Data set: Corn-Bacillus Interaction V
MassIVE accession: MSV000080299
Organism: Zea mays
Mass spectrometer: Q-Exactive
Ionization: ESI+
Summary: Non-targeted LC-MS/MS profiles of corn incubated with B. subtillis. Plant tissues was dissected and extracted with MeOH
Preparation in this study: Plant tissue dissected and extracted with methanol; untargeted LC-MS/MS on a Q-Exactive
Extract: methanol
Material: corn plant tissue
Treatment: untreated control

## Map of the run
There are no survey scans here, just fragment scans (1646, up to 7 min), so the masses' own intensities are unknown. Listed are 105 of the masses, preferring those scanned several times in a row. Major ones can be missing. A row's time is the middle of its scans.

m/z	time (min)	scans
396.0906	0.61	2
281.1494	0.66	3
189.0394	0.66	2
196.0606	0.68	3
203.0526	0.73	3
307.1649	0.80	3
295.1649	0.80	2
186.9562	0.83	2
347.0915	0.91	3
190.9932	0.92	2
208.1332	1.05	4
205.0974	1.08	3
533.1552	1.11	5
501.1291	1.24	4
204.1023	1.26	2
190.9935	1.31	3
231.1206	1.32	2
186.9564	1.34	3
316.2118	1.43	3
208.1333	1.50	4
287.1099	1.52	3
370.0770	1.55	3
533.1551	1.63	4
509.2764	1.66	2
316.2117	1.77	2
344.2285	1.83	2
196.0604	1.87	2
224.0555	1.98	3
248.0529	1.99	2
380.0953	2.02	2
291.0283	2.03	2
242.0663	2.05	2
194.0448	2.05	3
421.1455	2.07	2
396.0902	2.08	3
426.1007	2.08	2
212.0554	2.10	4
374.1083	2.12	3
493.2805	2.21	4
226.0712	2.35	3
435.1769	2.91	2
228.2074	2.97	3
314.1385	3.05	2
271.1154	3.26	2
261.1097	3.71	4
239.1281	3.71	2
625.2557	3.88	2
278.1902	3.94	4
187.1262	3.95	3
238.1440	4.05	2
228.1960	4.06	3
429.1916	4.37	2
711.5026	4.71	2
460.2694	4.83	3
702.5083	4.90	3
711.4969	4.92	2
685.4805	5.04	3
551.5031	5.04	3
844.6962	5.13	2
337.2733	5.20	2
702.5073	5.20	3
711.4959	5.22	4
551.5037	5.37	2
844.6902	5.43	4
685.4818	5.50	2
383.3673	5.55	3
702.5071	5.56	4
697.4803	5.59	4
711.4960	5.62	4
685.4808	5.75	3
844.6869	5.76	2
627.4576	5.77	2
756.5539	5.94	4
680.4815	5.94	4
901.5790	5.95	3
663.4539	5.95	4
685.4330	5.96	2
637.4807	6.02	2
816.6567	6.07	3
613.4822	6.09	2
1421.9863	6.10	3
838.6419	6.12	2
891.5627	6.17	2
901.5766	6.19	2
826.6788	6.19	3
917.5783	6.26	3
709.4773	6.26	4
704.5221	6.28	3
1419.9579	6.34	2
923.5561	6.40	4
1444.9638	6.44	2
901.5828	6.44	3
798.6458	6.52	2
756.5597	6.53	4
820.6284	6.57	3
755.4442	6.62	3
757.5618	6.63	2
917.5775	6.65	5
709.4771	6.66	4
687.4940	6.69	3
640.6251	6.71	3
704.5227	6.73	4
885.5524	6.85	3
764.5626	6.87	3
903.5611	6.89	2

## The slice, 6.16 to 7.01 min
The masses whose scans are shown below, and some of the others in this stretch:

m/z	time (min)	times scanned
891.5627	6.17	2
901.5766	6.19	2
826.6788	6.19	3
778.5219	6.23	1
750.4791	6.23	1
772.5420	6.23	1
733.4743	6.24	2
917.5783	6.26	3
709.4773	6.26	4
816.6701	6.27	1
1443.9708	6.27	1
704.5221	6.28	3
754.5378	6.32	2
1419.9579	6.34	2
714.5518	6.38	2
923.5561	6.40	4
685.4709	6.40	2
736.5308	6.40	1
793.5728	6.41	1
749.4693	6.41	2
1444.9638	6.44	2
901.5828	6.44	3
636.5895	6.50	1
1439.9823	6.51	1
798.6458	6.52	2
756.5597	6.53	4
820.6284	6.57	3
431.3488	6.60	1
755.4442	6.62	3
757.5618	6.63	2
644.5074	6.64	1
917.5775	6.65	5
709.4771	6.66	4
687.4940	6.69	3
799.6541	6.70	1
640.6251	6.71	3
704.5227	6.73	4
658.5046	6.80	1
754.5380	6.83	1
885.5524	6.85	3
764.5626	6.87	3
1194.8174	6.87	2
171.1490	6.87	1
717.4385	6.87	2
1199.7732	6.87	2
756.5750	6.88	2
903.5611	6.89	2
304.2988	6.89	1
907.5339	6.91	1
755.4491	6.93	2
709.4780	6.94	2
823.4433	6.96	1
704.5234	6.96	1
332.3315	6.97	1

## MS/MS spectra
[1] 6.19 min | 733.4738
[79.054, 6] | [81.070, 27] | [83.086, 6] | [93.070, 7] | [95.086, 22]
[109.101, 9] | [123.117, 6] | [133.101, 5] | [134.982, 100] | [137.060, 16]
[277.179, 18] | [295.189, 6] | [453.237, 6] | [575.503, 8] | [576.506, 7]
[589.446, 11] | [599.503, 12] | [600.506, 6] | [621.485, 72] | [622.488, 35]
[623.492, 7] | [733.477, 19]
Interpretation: [M+Na]+ of C40H71O8P; a weak lead is CCCCCC=CCC=CCCCCCCCC(=O)OCC(COP(=O)(O)OC)OC(=O)CCCCCCCC=CCC=CCCCCC or something close to it. This scan alone may not settle the call. Confidence 0.57.
Assigned peaks: 733.477 precursor; 453.237 C22H39NaO6P+; 277.179 C17H25O3+; 137.060 C8H9O2+; 134.982 CH5NaO4P+; 133.101 C10H13+; 123.117 C9H15+; 109.101 C8H13+; 95.086 C7H11+; 93.070 C7H9+; 83.086 C6H11+; 81.070 C6H9+; 79.054 C6H7+

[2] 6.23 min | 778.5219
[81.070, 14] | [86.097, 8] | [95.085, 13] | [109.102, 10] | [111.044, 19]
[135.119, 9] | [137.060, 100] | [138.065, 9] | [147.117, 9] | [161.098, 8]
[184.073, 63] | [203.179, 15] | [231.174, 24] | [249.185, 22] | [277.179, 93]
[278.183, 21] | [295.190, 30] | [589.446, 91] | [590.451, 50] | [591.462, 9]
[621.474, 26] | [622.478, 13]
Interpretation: Fragments with one fitting formula: 147.117 C11H15+, 111.044 C6H7O2+, 95.085 C7H11+, 86.097 C5H12N+, 81.070 C6H9+. No confident formula. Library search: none.

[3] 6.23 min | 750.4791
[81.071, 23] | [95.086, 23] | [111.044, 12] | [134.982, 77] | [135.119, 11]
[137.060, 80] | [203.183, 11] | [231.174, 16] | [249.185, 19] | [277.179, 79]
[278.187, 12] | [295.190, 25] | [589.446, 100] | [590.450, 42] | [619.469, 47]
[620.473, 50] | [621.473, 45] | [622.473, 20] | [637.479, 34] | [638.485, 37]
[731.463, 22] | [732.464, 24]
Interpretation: Ion formula probably C41H68NO11+. Confidence 0.60.
Assigned peaks: 731.463 C41H65NO10+•; 621.473 C37H65O7+; 589.446 C36H61O6+; 295.190 C17H27O4+; 278.187 C17H26O3+•; 277.179 C17H25O3+; 249.185 C16H25O2+; 231.174 C16H23O+; 137.060 C8H9O2+; 111.044 C6H7O2+; 95.086 C7H11+; 81.071 C6H9+

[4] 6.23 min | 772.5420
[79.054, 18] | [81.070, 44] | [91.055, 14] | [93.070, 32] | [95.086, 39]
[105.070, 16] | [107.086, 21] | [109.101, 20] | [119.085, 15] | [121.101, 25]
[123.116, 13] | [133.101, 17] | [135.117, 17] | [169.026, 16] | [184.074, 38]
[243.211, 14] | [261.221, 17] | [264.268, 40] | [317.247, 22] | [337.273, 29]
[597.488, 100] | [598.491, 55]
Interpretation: Fragments with one fitting formula: 135.117 C10H15+, 133.101 C10H13+, 123.116 C9H15+, 121.101 C9H13+, 119.085 C9H11+, 109.101 C8H13+, 107.086 C8H11+, 105.070 C8H9+, 95.086 C7H11+, 93.070 C7H9+, 91.055 C7H7+, 81.070 C6H9+, 79.054 C6H7+. No confident formula. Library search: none.

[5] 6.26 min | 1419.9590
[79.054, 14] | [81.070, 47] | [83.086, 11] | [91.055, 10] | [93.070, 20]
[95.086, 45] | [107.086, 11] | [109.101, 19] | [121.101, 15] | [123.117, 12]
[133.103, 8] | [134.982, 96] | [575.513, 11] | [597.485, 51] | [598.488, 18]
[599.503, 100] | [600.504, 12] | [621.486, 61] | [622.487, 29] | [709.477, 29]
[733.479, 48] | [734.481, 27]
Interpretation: Fragments with one fitting formula: 123.117 C9H15+, 121.101 C9H13+, 109.101 C8H13+, 95.086 C7H11+, 93.070 C7H9+, 91.055 C7H7+, 81.070 C6H9+, 79.054 C6H7+. No confident formula. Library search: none.

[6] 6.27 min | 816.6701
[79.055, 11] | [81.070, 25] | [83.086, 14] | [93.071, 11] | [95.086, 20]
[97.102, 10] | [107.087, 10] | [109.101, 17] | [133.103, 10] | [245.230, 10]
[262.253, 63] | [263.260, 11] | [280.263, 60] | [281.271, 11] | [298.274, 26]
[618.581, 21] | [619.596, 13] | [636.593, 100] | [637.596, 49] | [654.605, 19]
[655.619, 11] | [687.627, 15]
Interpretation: Mass differences fit C5H7NO3 to 687.627. Fragments with one fitting formula: 109.101 C8H13+, 95.086 C7H11+, 81.070 C6H9+, 79.055 C6H7+. No confident formula. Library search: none.

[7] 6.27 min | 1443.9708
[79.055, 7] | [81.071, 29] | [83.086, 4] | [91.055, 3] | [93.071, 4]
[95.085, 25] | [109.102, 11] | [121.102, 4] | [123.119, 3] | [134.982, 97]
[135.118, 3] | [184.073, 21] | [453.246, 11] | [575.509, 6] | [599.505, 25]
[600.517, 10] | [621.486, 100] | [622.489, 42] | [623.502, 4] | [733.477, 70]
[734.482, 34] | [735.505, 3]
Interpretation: Ion formula probably C80H142NaO16P2+. This ion alone may not settle the call. Some main peaks are unassigned, so the spectrum may be mixed.

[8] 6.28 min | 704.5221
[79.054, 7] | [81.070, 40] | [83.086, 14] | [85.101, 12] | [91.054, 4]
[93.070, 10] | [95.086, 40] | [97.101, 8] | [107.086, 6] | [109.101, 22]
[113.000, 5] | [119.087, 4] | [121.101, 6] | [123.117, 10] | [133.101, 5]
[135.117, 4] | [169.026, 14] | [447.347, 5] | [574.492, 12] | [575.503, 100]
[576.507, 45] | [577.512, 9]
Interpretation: [M+NH4]+ of C38H71O8P; a weak lead is CCCCCC=CCC=CCCCCCCCC(=O)OC(COC(=O)CCCCCCCCCCCCCCC)COP(=O)(O)OC or something close to it. Confidence 0.54.
Assigned peaks: 575.503 C37H67O4+; 169.026 C4H10O5P+; 135.117 C10H15+; 133.101 C10H13+; 123.117 C9H15+; 121.101 C9H13+; 113.000 CH6O4P+; 109.101 C8H13+; 107.086 C8H11+; 97.101 C7H13+; 95.086 C7H11+; 93.070 C7H9+; 91.054 C7H7+; 85.101 C6H13+; 83.086 C6H11+; 81.070 C6H9+; 79.054 C6H7+

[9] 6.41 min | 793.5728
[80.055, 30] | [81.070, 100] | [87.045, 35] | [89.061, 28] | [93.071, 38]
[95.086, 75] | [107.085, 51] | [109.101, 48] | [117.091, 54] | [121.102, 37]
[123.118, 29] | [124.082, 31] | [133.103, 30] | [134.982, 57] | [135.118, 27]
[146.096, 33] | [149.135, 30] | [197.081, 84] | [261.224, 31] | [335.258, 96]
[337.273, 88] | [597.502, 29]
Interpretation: Fragments with one fitting formula: 146.096 C10H12N+, 109.101 C8H13+, 107.085 C8H11+, 95.086 C7H11+, 89.061 C4H9O2+, 87.045 C4H7O2+, 81.070 C6H9+. Commonly read as 89.061 (polyethylene glycol unit), though other structures fit. No confident formula. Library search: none.

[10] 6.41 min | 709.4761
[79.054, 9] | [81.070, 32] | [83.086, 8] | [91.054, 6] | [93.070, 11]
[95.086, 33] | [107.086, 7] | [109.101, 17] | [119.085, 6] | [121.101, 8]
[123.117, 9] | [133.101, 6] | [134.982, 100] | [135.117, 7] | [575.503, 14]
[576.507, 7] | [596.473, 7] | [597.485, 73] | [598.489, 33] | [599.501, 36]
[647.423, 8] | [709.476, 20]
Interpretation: Elutes with scan 8, and together they fit one molecule, C38H71O8P, as [M+NH4]+ there and [M+Na]+ here. The ion is then C38H71NaO8P+.
Assigned peaks: 709.476 precursor; 599.501 C37H68NaO4+; 135.117 C10H15+; 134.982 CH5NaO4P+; 133.101 C10H13+; 123.117 C9H15+; 121.101 C9H13+; 119.085 C9H11+; 109.101 C8H13+; 107.086 C8H11+; 95.086 C7H11+; 93.070 C7H9+; 91.054 C7H7+; 83.086 C6H11+; 81.070 C6H9+; 79.054 C6H7+

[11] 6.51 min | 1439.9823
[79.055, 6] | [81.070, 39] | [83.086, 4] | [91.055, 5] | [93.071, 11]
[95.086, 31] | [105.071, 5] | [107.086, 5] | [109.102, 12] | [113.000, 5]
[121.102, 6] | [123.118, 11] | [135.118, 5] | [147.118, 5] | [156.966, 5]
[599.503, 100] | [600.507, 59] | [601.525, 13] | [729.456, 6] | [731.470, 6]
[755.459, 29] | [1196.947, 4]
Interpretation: Fragments with one fitting formula: 95.086 C7H11+, 81.070 C6H9+, 79.055 C6H7+. No confident formula. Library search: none.

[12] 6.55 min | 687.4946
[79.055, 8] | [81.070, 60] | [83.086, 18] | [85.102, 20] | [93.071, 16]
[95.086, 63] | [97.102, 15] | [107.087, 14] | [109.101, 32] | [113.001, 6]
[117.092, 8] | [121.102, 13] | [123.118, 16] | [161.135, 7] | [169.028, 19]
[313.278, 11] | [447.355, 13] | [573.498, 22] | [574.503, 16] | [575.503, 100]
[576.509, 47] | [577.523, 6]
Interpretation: Likely formula C38H71O8P ([M+H]+, ion C38H72O8P+). Confidence 0.96.
Assigned peaks: 576.509 C37H68O4+•; 575.503 C37H67O4+; 573.498 C34H70O4P+; 117.092 C6H13O2+; 113.001 CH6O4P+; 109.101 C8H13+; 97.102 C7H13+; 95.086 C7H11+; 93.071 C7H9+; 85.102 C6H13+; 83.086 C6H11+; 81.070 C6H9+; 79.055 C6H7+

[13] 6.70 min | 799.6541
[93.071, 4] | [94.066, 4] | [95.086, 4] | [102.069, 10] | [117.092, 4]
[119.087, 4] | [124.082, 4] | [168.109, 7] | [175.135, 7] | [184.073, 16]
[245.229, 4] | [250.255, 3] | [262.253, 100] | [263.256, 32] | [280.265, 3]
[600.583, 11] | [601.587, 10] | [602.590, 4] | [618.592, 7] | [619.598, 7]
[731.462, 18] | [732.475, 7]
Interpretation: Tentatively the lipid HexCer 40:2;O3 (C46H87NO9, [M+H]+). What was isolated is the M+1 isotope of that ion. Confidence 0.67.

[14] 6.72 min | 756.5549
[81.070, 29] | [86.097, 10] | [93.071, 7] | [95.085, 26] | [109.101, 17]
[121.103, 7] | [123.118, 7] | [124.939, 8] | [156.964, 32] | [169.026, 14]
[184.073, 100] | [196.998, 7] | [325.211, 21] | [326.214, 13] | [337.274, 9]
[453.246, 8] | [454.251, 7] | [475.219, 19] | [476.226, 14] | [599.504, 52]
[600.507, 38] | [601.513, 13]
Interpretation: [M+H]+ of PC 34:3, C42H78NO8P (rule-based lipid annotation).
Assigned peaks: 599.504 C39H67O4+; 337.274 C21H37O3+; 184.073 C5H15NO4P+; 169.026 C4H10O5P+; 109.101 C8H13+; 95.085 C7H11+; 86.097 C5H12N+; 81.070 C6H9+

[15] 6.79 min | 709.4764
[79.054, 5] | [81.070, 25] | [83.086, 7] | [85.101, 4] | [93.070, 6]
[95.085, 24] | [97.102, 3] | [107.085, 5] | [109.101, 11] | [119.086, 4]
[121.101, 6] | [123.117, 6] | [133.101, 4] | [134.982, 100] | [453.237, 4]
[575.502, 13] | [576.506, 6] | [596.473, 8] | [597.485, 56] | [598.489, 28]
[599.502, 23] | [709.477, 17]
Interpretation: This mass peaks at the same time as that of scan 12, and the two masses fit one molecule, C38H71O8P, as [M+H]+ there and [M+Na]+ here. That would make the ion C38H71NaO8P+.
Assigned peaks: 709.477 precursor; 599.502 C37H68NaO4+; 453.237 C22H39NaO6P+; 134.982 CH5NaO4P+; 133.101 C10H13+; 123.117 C9H15+; 121.101 C9H13+; 109.101 C8H13+; 107.085 C8H11+; 95.085 C7H11+; 93.070 C7H9+; 83.086 C6H11+; 81.070 C6H9+; 79.054 C6H7+

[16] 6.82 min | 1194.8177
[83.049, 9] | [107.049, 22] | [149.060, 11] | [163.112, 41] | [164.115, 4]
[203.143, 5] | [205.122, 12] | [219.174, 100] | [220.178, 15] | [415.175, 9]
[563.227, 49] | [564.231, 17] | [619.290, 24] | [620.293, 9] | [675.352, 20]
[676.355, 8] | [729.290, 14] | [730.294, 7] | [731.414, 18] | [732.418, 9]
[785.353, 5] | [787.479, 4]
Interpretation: Likely Antioxidant 1010, CC(C)(C)c1cc(CCC(=O)OCC(COC(=O)CCc2cc(C(C)(C)C)c(O)c(C(C)(C)C)c2)(COC(=O)CCc2cc(C(C)(C)C)c(O)c(C(C)(C)C)c2)COC(=O)CCc2cc(C(C)(C)C)c(O)c(C(C)(C)C)c2)cc(C(C)(C)C)c1O (C73H108O12, [M+NH4]+). Confidence 0.84.
Chance of each structure for C73H108O12 [M+NH4]+: Antioxidant 1010, CC(C)(C)c1cc(CCC(=O)OCC(COC(=O)CCc2cc(C(C)(C)C)c(O)c(C(C)(C)C)c2)(COC(=O)CCc2cc(C(C)(C)C)c(O)c(C(C)(C)C)c2)COC(=O)CCc2cc(C(C)(C)C)c(O)c(C(C)(C)C)c2)cc(C(C)(C)C)c1O 84%; not listed 16%
Assigned peaks: 787.479 C48H67O9+; 785.353 C45H53O12+; 731.414 C44H59O9+; 729.290 C41H45O12+; 675.352 C40H51O9+; 415.175 C23H27O7+; 219.174 C15H23O+ from *Cc1cc(C(C)(C)C)c(O)c(C(C)(C)C)c1; 205.122 C13H17O2+; 203.143 C14H19O+; 163.112 C11H15O+; 149.060 C9H9O2+; 107.049 C7H7O+ hydroxybenzyl; 83.049 C5H7O+

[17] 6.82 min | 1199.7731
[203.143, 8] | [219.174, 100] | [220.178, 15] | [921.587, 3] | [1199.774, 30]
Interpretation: Elutes with scan 16, and the two masses fit one molecule, C73H108O12, as [M+NH4]+ there and [M+Na]+ here. C73H108O12, seen as [M+Na]+; assigned to Antioxidant 1010, CC(C)(C)c1cc(CCC(=O)OCC(COC(=O)CCc2cc(C(C)(C)C)c(O)c(C(C)(C)C)c2)(COC(=O)CCc2cc(C(C)(C)C)c(O)c(C(C)(C)C)c2)COC(=O)CCc2cc(C(C)(C)C)c(O)c(C(C)(C)C)c2)cc(C(C)(C)C)c1O. Confidence 0.96.
Chance of each structure for C73H108O12 [M+Na]+: Antioxidant 1010, CC(C)(C)c1cc(CCC(=O)OCC(COC(=O)CCc2cc(C(C)(C)C)c(O)c(C(C)(C)C)c2)(COC(=O)CCc2cc(C(C)(C)C)c(O)c(C(C)(C)C)c2)COC(=O)CCc2cc(C(C)(C)C)c(O)c(C(C)(C)C)c2)cc(C(C)(C)C)c1O 96%; not listed 4%
Assigned peaks: 1199.774 precursor; 219.174 C15H23O+ from *Cc1cc(C(C)(C)C)c(O)c(C(C)(C)C)c1; 203.143 C14H19O+

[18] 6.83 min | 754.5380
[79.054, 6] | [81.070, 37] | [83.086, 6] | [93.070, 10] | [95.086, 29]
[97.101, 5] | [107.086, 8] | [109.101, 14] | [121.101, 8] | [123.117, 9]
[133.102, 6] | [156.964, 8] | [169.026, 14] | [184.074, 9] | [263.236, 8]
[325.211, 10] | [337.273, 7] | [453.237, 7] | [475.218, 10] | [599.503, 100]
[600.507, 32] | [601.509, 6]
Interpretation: Ion formula C42H77NO8P+; adduct and structure open. Confidence 0.98.
Assigned peaks: 599.503 C39H67O4+; 337.273 C21H37O3+; 263.236 C18H31O+; 184.074 C5H15NO4P+; 169.026 C4H10O5P+; 133.102 C10H13+; 123.117 C9H15+; 121.101 C9H13+; 109.101 C8H13+; 107.086 C8H11+; 97.101 C7H13+; 95.086 C7H11+; 93.070 C7H9+; 83.086 C6H11+; 81.070 C6H9+; 79.054 C6H7+

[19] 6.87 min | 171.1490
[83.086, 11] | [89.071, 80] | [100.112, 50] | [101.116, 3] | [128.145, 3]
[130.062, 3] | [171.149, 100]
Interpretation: Likely formula C9H18N2O ([M+H]+, ion C9H19N2O+). Confidence 0.98.
Chance of each structure for C9H18N2O [M+H]+: 1-Cyclohexyl-3-ethylurea, CCNC(=O)NC1CCCCC1 24%; 2-amino-N-cyclohexylpropanamide, CC(N)C(=O)NC1CCCCC1 7%; not listed 69%
Assigned peaks: 171.149 precursor; 100.112 C6H14N+; 89.071 C3H9N2O+; 83.086 C6H11+

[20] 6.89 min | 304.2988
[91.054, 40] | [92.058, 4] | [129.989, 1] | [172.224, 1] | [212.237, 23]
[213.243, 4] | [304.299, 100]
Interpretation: [M]+ of C21H38N: Benzododecinium, CCCCCCCCCCCC[N+](C)(C)Cc1ccccc1, or an isomer much like it. Confidence 0.95.
Assigned peaks: 304.299 precursor; 212.237 C14H30N+; 91.054 C7H7+

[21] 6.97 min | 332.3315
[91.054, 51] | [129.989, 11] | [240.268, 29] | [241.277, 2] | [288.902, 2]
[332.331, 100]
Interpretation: [M]+ of C23H42N: Benzyl-dimethyl-tetradecylammonium, CCCCCCCCCCCCCC[N+](C)(C)Cc1ccccc1, or an isomer much like it. Confidence 0.92.
Assigned peaks: 332.331 precursor; 240.268 C16H34N+; 91.054 C7H7+

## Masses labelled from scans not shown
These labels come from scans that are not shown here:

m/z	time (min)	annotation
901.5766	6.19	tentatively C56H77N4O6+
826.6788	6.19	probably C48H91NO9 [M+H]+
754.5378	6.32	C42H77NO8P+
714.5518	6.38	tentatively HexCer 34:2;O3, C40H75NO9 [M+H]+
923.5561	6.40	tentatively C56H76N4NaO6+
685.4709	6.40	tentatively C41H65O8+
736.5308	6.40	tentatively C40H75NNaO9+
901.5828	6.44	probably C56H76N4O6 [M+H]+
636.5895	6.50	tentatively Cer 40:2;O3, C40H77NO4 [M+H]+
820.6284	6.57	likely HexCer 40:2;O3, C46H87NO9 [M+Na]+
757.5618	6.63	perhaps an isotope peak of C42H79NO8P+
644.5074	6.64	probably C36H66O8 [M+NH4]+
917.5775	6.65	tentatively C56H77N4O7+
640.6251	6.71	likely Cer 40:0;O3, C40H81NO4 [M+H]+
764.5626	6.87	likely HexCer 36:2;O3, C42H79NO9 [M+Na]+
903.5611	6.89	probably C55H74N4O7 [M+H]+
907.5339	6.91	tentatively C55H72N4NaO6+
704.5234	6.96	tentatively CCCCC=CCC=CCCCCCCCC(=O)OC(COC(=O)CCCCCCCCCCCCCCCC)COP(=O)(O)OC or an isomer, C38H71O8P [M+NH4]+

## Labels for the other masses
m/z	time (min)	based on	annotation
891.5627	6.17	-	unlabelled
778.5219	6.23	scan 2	unlabelled
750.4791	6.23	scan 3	tentatively C41H68NO11+
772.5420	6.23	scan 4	unlabelled
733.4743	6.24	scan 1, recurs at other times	tentatively CCCCCC=CCC=CCCCCCCCC(=O)OCC(COP(=O)(O)OC)OC(=O)CCCCCCCC=CCC=CCCCCC or an isomer, C40H71O8P [M+Na]+ (perhaps background, or a peak's tail)
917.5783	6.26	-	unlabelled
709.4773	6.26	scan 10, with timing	probably [M+Na]+ of the molecule that gives 704.5221 (C38H71O8P)
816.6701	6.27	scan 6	unlabelled
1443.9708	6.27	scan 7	tentatively C80H142NaO16P2+ (the spectrum may be mixed)
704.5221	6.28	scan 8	tentatively CCCCCC=CCC=CCCCCCCCC(=O)OC(COC(=O)CCCCCCCCCCCCCCC)COP(=O)(O)OC or an isomer, C38H71O8P [M+NH4]+
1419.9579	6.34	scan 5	unlabelled
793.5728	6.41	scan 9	unlabelled
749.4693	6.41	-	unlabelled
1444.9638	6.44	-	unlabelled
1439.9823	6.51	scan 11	unlabelled
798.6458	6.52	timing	probably [M+H]+ of the molecule that gives 820.6284 (likely HexCer 40:2;O3)
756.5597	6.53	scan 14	PC 34:3, C42H78NO8P [M+H]+
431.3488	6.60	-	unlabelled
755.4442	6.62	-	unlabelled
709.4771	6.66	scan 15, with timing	probably [M+Na]+ of the molecule that gives 687.4940 (C38H71O8P)
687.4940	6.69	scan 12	probably C38H71O8P [M+H]+
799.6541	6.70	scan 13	perhaps an isotope peak of C46H88NO9+
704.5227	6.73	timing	probably [M+NH4]+ of the molecule that gives 687.4940 (C38H71O8P)
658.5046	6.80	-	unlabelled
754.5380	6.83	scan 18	C42H77NO8P+
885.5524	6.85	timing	probably [M+H-H2O]+ of the molecule that gives 903.5611 (C55H74N4O7)
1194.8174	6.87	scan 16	likely Antioxidant 1010, C73H108O12 [M+NH4]+, usually a lab contaminant
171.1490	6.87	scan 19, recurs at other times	probably C9H18N2O [M+H]+ (perhaps background, or a peak's tail)
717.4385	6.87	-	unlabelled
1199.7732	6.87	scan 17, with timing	probably [M+Na]+ of the molecule that gives 1194.8174 (likely Antioxidant 1010), usually a lab contaminant
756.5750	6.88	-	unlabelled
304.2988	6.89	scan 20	Benzododecinium or an isomer, C21H38N [M]+, usually a lab contaminant
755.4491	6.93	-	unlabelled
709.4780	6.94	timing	probably [M+Na]+ of the molecule that gives 704.5234 (C38H71O8P)
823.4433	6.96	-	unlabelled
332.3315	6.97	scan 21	Benzyl-dimethyl-tetradecylammonium or an isomer, C23H42N [M]+, usually a lab contaminant

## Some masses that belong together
- At 6.28 min, 2 masses probably come from one molecule, tentatively CCCCCC=CCC=CCCCCCCCC(=O)OC(COC(=O)CCCCCCCCCCCCCCC)COP(=O)(O)OC or an isomer (C38H71O8P): 704.5221 [M+NH4]+ and 709.4773 [M+Na]+.
- At 6.57 min, 2 masses probably come from one molecule, likely HexCer 40:2;O3 (C46H87NO9): 820.6284 [M+Na]+ and 798.6458 [M+H]+.
- At 6.69 min, 3 masses probably come from one molecule, C38H71O8P: 687.4940 [M+H]+, 709.4771 [M+Na]+ and 704.5227 [M+NH4]+.
- At 6.87 min, 2 masses probably come from one molecule, likely Antioxidant 1010 (C73H108O12), usually a lab contaminant: 1194.8174 [M+NH4]+ and 1199.7732 [M+Na]+.
- At 6.89 min, 2 masses probably come from one molecule, C55H74N4O7: 903.5611 [M+H]+ and 885.5524 [M+H-H2O]+.
- At 6.96 min, 2 masses probably come from one molecule, tentatively CCCCC=CCC=CCCCCCCCC(=O)OC(COC(=O)CCCCCCCCCCCCCCCC)COP(=O)(O)OC or an isomer (C38H71O8P): 704.5234 [M+NH4]+ and 709.4780 [M+Na]+.